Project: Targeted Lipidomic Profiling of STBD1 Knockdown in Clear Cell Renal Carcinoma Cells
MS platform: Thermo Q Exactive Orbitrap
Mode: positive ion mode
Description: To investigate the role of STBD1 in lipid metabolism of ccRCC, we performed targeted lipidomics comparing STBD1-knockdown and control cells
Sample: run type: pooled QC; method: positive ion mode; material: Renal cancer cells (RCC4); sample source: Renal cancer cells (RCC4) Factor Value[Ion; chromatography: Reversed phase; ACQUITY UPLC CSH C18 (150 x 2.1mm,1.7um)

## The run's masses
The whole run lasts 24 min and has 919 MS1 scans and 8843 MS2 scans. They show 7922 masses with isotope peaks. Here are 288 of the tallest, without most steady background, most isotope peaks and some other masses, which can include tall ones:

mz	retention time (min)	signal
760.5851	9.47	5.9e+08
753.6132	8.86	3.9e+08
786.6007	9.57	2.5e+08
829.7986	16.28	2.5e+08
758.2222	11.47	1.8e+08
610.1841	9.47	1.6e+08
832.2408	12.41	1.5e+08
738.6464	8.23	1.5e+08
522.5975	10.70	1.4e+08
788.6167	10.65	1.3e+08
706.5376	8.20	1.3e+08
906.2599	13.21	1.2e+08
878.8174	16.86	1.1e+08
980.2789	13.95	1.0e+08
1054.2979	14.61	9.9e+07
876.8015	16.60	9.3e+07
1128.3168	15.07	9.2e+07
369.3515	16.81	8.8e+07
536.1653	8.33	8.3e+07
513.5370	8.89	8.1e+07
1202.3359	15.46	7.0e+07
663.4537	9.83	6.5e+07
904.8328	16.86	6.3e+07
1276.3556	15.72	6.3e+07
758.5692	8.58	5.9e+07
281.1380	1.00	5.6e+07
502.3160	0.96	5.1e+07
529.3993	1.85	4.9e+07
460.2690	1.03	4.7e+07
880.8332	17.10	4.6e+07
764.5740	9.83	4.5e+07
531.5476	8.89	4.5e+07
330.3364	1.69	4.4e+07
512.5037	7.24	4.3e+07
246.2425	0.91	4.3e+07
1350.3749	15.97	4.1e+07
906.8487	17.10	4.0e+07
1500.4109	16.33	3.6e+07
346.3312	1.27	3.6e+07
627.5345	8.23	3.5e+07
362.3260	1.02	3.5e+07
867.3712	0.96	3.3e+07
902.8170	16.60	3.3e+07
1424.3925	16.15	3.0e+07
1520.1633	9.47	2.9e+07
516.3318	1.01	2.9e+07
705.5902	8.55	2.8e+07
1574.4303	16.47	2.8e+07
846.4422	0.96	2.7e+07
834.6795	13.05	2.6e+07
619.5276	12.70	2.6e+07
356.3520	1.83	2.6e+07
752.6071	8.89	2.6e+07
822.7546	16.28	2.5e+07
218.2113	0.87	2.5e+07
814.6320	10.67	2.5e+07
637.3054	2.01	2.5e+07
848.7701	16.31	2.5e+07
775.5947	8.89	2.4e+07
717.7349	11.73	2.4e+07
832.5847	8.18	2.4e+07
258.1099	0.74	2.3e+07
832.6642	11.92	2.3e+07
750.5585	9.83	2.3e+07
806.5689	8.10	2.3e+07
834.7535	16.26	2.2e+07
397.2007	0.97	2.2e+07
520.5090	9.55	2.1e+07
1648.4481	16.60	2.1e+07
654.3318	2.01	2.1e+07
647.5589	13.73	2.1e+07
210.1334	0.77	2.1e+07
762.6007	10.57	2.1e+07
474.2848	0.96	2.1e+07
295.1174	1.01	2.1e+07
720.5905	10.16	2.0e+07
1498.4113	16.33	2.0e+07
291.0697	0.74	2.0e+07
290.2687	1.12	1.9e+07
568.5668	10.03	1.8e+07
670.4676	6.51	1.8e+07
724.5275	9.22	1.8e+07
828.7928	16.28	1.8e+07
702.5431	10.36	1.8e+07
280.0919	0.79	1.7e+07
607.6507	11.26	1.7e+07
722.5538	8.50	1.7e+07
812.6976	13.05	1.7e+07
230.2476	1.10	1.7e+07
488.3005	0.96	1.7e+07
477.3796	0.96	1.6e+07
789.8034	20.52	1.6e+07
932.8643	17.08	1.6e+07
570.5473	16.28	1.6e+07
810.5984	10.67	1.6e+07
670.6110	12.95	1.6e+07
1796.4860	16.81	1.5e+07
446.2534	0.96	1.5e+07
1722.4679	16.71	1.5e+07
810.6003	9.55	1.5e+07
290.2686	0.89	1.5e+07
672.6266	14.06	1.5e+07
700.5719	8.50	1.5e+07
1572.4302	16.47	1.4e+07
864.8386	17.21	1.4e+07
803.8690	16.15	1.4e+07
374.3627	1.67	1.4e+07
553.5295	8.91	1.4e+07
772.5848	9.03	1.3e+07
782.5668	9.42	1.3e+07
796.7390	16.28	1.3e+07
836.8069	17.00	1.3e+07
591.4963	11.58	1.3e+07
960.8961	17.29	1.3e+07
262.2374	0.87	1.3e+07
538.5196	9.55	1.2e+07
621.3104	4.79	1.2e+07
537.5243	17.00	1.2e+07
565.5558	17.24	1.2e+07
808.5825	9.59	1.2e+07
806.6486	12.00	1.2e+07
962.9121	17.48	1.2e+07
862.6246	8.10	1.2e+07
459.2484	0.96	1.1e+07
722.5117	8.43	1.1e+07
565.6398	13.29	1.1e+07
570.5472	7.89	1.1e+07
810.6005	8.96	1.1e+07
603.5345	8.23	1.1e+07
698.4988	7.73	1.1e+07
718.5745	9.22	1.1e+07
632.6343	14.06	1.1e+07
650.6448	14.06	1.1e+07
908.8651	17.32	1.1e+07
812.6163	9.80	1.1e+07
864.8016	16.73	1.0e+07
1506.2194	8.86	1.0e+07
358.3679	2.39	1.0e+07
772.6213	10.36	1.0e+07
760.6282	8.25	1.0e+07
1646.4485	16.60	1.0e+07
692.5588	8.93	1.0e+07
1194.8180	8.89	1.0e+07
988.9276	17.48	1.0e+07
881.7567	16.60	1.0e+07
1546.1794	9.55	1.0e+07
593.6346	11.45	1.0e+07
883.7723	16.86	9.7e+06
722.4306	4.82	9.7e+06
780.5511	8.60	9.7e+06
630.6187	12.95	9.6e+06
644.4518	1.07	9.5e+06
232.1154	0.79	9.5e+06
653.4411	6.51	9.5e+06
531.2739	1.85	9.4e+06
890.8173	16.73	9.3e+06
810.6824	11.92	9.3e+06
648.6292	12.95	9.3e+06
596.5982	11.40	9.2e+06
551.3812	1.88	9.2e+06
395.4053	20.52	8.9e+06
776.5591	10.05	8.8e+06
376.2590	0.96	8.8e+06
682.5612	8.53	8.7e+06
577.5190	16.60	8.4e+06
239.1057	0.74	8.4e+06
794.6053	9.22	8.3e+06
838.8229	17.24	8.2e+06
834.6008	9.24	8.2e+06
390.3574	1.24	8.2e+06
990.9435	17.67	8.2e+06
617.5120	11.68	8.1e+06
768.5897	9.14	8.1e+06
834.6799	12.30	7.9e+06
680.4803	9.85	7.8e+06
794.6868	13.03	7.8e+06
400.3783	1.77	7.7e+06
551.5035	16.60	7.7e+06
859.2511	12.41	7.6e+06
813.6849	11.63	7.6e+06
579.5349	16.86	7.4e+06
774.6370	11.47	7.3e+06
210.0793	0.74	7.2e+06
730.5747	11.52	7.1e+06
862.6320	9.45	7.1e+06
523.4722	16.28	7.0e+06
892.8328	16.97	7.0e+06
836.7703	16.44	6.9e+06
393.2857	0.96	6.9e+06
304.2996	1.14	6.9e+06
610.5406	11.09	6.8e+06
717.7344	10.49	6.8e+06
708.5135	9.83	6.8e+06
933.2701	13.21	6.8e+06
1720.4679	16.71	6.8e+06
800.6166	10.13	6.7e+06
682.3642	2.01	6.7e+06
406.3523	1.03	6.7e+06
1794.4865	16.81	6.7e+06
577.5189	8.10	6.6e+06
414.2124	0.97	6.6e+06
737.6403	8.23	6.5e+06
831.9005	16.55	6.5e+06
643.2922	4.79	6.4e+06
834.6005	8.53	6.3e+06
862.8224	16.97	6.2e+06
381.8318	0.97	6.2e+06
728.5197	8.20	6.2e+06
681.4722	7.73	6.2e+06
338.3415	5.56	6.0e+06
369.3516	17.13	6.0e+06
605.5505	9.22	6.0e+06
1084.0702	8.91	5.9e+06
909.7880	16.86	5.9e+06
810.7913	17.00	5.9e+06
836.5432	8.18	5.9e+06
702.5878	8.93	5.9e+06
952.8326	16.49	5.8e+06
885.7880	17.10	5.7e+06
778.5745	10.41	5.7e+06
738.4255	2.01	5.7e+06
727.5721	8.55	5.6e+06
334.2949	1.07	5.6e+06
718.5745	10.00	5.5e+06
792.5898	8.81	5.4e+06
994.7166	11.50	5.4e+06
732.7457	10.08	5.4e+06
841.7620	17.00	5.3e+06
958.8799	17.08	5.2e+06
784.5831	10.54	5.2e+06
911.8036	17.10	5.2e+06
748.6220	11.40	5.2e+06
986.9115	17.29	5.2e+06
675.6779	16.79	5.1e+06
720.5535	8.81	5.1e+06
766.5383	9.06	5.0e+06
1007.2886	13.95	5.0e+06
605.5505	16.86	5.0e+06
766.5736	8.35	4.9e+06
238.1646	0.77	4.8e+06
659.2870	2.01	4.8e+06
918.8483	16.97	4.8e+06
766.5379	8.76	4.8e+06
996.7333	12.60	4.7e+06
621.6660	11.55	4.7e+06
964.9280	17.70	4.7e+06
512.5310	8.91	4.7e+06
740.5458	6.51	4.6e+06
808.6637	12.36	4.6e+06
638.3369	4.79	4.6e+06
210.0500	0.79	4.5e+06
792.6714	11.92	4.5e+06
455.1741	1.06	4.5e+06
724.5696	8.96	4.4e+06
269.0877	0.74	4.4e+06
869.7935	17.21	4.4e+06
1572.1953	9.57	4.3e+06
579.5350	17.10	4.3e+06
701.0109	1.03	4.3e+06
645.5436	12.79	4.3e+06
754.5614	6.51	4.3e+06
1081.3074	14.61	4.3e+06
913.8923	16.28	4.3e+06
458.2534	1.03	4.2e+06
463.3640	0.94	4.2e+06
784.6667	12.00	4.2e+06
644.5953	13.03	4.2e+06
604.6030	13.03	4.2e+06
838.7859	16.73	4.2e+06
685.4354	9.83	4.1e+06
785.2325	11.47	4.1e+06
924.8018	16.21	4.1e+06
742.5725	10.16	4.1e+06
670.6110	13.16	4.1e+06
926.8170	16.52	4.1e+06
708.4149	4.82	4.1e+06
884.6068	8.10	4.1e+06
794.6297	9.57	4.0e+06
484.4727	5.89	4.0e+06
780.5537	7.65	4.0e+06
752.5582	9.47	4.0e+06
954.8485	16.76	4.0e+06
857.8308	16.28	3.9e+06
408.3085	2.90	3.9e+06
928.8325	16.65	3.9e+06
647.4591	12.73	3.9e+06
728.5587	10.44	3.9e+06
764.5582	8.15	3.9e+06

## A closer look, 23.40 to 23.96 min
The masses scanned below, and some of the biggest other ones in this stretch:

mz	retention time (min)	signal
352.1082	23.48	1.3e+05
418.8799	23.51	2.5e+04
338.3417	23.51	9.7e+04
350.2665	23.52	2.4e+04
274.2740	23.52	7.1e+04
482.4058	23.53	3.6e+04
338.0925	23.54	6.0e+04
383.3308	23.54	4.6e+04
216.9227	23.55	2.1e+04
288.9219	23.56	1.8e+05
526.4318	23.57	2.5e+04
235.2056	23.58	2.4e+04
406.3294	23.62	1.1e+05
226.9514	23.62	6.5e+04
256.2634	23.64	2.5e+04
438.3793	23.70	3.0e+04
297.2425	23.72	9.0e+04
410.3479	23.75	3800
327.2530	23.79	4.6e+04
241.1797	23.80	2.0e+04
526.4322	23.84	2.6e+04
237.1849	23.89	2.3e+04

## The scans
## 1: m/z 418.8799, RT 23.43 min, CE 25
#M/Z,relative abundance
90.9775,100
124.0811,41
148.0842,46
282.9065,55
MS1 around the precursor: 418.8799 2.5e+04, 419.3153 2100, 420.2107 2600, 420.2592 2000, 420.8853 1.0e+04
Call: Likely inorganic or metal-containing ion. This scan alone may not settle the call.

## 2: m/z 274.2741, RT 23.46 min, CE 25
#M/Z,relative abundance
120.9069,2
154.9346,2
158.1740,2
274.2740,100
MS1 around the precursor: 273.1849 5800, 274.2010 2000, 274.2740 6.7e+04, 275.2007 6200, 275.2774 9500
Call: Best ion formula, uncertain: C16H36NO2+.

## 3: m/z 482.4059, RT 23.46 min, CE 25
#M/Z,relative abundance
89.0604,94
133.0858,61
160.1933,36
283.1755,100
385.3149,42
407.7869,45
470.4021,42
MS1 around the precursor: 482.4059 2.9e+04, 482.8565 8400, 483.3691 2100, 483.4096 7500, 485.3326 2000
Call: Likely formula C25H52O7 ([M+NH4]+, ion C25H56NO7+). Class: Organooxygen compounds.
Structure candidates for C25H52O7 [M+NH4]+, most likely first:
- CCCCCCCCCCCCCOCCOCCOCCOCCOCCOCCO (0.25)
- CCCCCCCCCCCC(C)OCCOCCOCCOCCOCCOCCO (in silico) (0.05)
- something else (0.70)
Annotated peaks:
- m/z 283.1755 C12H27O7+

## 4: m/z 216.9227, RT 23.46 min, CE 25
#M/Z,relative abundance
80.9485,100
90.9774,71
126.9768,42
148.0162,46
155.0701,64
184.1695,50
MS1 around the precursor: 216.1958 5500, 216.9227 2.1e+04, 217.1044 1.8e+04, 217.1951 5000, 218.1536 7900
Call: Likely salt cluster ion: C2H2O4ClNa4+. This scan alone may not settle the call. The spectrum may be mixed.

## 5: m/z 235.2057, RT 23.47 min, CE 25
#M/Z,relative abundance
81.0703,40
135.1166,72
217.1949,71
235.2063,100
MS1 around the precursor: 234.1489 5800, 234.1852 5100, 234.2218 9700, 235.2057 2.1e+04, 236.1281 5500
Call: The ion is C16H27O+. This scan alone may not settle the call.
Structure candidates for C16H26O [M+H]+, most likely first:
- C=C1C2CC(CC2C2CCCC(O)C2)C1(C)C (0.18)
- tetracyclo[7.5.2.02,7.010,14]hexadecan-16-ol, OC1CC2C3CCCCC3CC1C1CCCC12 (0.04)
- 4-(1-adamantyl)cyclohexan-1-ol, OC1CCC(C23CC4CC(CC(C4)C2)C3)CC1 (0.04)
- something else (0.74)
Annotated peaks:
- m/z 81.0703 C6H9+
- m/z 135.1166 C10H15+
- m/z 235.2063 C16H27O+ (precursor)

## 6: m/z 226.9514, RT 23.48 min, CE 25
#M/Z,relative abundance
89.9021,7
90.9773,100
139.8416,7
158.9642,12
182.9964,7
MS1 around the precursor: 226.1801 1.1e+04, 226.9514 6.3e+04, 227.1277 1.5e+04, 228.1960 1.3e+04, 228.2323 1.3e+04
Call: Likely salt cluster ion.

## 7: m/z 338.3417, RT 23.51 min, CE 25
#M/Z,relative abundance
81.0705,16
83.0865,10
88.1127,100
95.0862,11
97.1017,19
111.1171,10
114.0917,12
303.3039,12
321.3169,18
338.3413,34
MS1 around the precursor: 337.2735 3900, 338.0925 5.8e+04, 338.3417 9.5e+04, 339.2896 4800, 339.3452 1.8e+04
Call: Probably FA 22:1 amide, C22H43NO, as [M+H]+.
Annotated peaks:
- m/z 81.0705 C6H9+
- m/z 83.0865 C6H11+
- m/z 88.1127 C5H14N+
- m/z 95.0862 C7H11+
- m/z 97.1017 C7H13+
- m/z 111.1171 C8H15+
- m/z 114.0917 C6H12NO+
- m/z 321.3169 C22H41O+
- m/z 338.3413 C22H44NO+ (precursor)

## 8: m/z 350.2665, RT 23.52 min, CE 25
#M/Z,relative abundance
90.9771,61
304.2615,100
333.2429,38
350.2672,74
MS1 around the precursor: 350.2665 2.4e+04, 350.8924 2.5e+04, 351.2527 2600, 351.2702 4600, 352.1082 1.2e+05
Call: The ion is C19H37NNaO3+.
Structure candidates for C19H37NO3 [M+Na]+, most likely first:
- Ala-C16:0, CCCCCCCCCCCCCCCC(=O)NC(C)C(=O)O (0.08)
- Val-C14:0, CCCCCCCCCCCCCC(=O)NC(C(=O)O)C(C)C (0.04)
- something else (0.88)
Annotated peaks:
- m/z 304.2615 C18H35NNaO+
- m/z 350.2672 C19H37NNaO3+ (precursor)

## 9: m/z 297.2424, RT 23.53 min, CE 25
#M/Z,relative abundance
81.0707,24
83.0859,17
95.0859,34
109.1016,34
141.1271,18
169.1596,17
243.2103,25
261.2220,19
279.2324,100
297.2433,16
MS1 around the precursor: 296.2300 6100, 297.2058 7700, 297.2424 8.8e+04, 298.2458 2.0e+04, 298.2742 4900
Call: The ion is C18H33O3+.
Annotated peaks:
- m/z 81.0707 C6H9+
- m/z 83.0859 C6H11+
- m/z 95.0859 C7H11+
- m/z 109.1016 C8H13+
- m/z 141.1271 C9H17O+
- m/z 169.1596 C11H21O+
- m/z 261.2220 C18H29O+
- m/z 279.2324 C18H31O2+
- m/z 297.2433 C18H33O3+ (precursor)

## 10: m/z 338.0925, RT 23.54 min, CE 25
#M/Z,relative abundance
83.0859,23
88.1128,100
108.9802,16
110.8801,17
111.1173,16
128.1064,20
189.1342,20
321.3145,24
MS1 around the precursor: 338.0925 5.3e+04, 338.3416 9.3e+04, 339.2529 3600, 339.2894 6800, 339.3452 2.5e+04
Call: By mass alone: 111.1173 C8H15+, 88.1128 C5H14N+, 83.0859 C6H11+. Formula candidates: C16H15F3N3S+, score 0.84. If right, neutral C16H14F3N3S, [M+H]+. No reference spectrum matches. The spectrum may be mixed.

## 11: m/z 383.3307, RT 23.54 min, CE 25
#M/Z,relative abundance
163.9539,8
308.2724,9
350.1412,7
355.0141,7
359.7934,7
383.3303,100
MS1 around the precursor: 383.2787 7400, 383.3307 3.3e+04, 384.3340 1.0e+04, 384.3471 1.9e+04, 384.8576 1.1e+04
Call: Best ion formula, uncertain: C27H43O+. This scan alone may not settle the call.

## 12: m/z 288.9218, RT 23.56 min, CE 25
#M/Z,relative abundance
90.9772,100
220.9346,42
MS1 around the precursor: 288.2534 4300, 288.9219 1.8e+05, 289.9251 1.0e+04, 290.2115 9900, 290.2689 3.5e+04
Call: Likely inorganic or metal-containing ion.

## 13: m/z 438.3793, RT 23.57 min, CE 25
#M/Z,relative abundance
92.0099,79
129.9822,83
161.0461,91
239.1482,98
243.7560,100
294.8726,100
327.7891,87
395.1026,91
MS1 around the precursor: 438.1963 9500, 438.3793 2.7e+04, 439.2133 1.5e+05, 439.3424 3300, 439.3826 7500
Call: Best ion formula, uncertain: C23H52NO6+. This scan alone may not settle the call.

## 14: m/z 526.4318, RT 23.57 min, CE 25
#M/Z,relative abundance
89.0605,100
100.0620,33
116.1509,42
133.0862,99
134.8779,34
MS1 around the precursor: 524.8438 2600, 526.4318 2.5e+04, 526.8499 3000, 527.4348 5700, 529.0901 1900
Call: Best ion formula, uncertain: C27H60NO8+.
Structure candidates for C27H56O8 [M+NH4]+, most likely first:
- CCCCCCCCCCCCCOCCOCCOCCOCCOCCOCCOCCO (0.07)
- CCCCCCCOCCOCCOCCOCCOCCOCCOCCOCCCCCC (0.03)
- something else (0.90)

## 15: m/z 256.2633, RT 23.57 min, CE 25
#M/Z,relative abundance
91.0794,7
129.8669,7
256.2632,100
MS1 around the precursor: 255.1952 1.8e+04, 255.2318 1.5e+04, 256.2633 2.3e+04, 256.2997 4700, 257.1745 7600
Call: Best ion formula, uncertain: C16H34NO+. Another ion of the same compound would help confirm this.

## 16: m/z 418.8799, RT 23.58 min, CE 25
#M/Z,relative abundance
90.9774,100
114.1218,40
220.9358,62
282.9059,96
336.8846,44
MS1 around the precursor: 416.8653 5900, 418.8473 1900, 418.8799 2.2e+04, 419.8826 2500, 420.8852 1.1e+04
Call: Likely inorganic or metal-containing ion.

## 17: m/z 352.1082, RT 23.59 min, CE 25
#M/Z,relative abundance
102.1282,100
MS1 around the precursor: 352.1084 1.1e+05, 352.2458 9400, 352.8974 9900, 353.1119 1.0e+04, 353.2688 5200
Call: By mass alone: 102.1282 C6H16N+. Formula candidates: C9H22NO13+, score 0.35. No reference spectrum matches.

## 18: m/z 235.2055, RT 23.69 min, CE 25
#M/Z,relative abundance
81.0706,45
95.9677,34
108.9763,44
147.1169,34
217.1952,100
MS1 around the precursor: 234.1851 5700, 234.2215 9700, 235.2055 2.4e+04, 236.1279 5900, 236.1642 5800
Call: The ion is C16H27O+.
Structure candidates for C16H26O [M+H]+, most likely first:
- C=C1C2CC(CC2C2CCCC(O)C2)C1(C)C (0.07)
- CC(C)C1(O)CC2(CC3CC4CC3CC2C4)C1 (0.05)
- 2-butyl-4-prop-2-enyl-1-oxaspiro[4.5]dec-3-ene, C=CCC1=CC(CCCC)OC12CCCCC2 (0.05)
- something else (0.83)
Annotated peaks:
- m/z 81.0706 C6H9+
- m/z 147.1169 C11H15+
- m/z 217.1952 C16H25+

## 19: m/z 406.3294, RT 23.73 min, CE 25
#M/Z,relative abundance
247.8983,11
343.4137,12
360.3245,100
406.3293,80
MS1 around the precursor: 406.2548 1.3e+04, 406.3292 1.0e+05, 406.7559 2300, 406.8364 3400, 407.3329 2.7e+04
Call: The ion is C23H45NNaO3+.
Structure candidates for C23H45NO3 [M+Na]+, most likely first:
- Serinolamide A, CCCCCCCCCCCCCC=CCCC(=O)N(C)C(CO)COC (0.26)
- 11-(dodecanoylamino)undecanoic acid, CCCCCCCCCCCC(=O)NCCCCCCCCCCC(=O)O (0.04)
- something else (0.70)
Annotated peaks:
- m/z 360.3245 C22H43NNaO+
- m/z 406.3293 C23H45NNaO3+ (precursor)

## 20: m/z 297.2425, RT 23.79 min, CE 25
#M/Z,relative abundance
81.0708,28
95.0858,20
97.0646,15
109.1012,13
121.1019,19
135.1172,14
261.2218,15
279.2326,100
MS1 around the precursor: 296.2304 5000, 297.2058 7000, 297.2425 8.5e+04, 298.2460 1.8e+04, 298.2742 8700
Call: The ion is C18H33O3+.
Annotated peaks:
- m/z 81.0708 C6H9+
- m/z 95.0858 C7H11+
- m/z 97.0646 C6H9O+
- m/z 109.1012 C8H13+
- m/z 121.1019 C9H13+
- m/z 135.1172 C10H15+
- m/z 261.2218 C18H29O+
- m/z 279.2326 C18H31O2+

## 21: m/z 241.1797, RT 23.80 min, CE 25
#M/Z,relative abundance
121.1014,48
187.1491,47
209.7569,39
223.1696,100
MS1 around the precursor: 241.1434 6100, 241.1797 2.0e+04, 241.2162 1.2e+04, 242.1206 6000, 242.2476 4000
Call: The ion is C14H25O3+.
Annotated peaks:
- m/z 121.1014 C9H13+
- m/z 187.1491 C14H19+
- m/z 223.1696 C14H23O2+

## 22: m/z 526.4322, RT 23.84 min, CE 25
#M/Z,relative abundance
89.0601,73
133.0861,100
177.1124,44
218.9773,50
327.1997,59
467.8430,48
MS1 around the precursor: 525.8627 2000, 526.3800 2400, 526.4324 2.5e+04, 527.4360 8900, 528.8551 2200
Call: Likely formula C27H56O8 ([M+NH4]+, ion C27H60NO8+).
Structure candidates for C27H56O8 [M+NH4]+, most likely first:
- CCCCCCCCCCCCCOCCOCCOCCOCCOCCOCCOCCO (0.19)
- CCCCCCCCCCCC(C)OCCOCCOCCOCCOCCOCCOCCO (in silico) (0.10)
- something else (0.71)

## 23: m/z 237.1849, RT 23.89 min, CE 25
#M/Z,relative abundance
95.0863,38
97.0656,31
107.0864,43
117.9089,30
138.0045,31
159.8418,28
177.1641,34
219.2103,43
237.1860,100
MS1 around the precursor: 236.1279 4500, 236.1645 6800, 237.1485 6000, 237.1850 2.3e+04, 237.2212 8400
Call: The ion is C15H25O2+.
Structure candidates for C15H24O2 [M+H]+, most likely first:
- CC(=O)OC1C=C2CCC(C)C(C)C2(C)CC1 (0.09)
- CC(=O)OC(C)C=CC1C(C)=CCCC1(C)C (0.07)
- beta-Ionyl acetate, CC(=O)OC(C)C=CC1=C(C)CCCC1(C)C (0.05)
- something else (0.79)
Annotated peaks:
- m/z 95.0863 C7H11+
- m/z 97.0656 C6H9O+
- m/z 107.0864 C8H11+
- m/z 177.1641 C13H21+
- m/z 237.1860 C15H25O2+ (precursor)

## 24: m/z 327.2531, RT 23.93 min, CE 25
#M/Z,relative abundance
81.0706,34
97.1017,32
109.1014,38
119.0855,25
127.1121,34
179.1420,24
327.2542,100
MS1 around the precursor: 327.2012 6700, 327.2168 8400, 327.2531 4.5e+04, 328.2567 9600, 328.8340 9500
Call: The ion is C19H35O4+.
Annotated peaks:
- m/z 81.0706 C6H9+
- m/z 97.1017 C7H13+
- m/z 109.1014 C8H13+
- m/z 119.0855 C9H11+
- m/z 127.1121 C8H15O+
- m/z 327.2542 C19H35O4+ (precursor)

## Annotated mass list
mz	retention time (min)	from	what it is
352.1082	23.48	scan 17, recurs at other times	unknown (perhaps background, or a peak's tail)
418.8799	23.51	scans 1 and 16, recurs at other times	probably an inorganic or metal-containing ion (perhaps background, or a peak's tail)
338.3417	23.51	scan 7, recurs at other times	likely FA 22:1 amide, C22H43NO [M+H]+, usually a lab contaminant (perhaps background, or a peak's tail)
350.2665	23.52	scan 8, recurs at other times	C19H37NNaO3+ (perhaps background, or a peak's tail)
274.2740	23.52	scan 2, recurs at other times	tentatively C16H36NO2+ (perhaps background, or a peak's tail)
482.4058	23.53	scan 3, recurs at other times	probably C25H52O7 [M+NH4]+ (perhaps background, or a peak's tail)
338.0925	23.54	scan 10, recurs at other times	unknown (perhaps background, or a peak's tail)
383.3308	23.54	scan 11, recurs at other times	tentatively C27H43O+ (perhaps background, or a peak's tail)
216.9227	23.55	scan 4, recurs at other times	probably a salt cluster ion (perhaps background, or a peak's tail)
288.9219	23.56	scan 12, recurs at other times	probably an inorganic or metal-containing ion (perhaps background, or a peak's tail)
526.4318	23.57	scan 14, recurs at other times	tentatively C27H60NO8+ (perhaps background, or a peak's tail)
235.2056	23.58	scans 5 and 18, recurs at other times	probably C16H27O+ (perhaps background, or a peak's tail)
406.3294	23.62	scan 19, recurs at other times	C23H45NNaO3+ (perhaps background, or a peak's tail)
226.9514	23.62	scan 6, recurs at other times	probably a salt cluster ion (perhaps background, or a peak's tail)
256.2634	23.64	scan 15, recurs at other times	tentatively C16H34NO+ (perhaps background, or a peak's tail)
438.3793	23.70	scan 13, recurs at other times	tentatively C23H52NO6+ (perhaps background, or a peak's tail)
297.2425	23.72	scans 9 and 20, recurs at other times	C18H33O3+ (perhaps background, or a peak's tail)
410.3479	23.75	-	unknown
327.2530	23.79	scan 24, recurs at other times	C19H35O4+ (perhaps background, or a peak's tail)
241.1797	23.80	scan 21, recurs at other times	C14H25O3+ (perhaps background, or a peak's tail)
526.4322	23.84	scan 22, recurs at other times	probably C27H56O8 [M+NH4]+ (perhaps background, or a peak's tail)
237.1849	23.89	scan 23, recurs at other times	C15H25O2+ (perhaps background, or a peak's tail)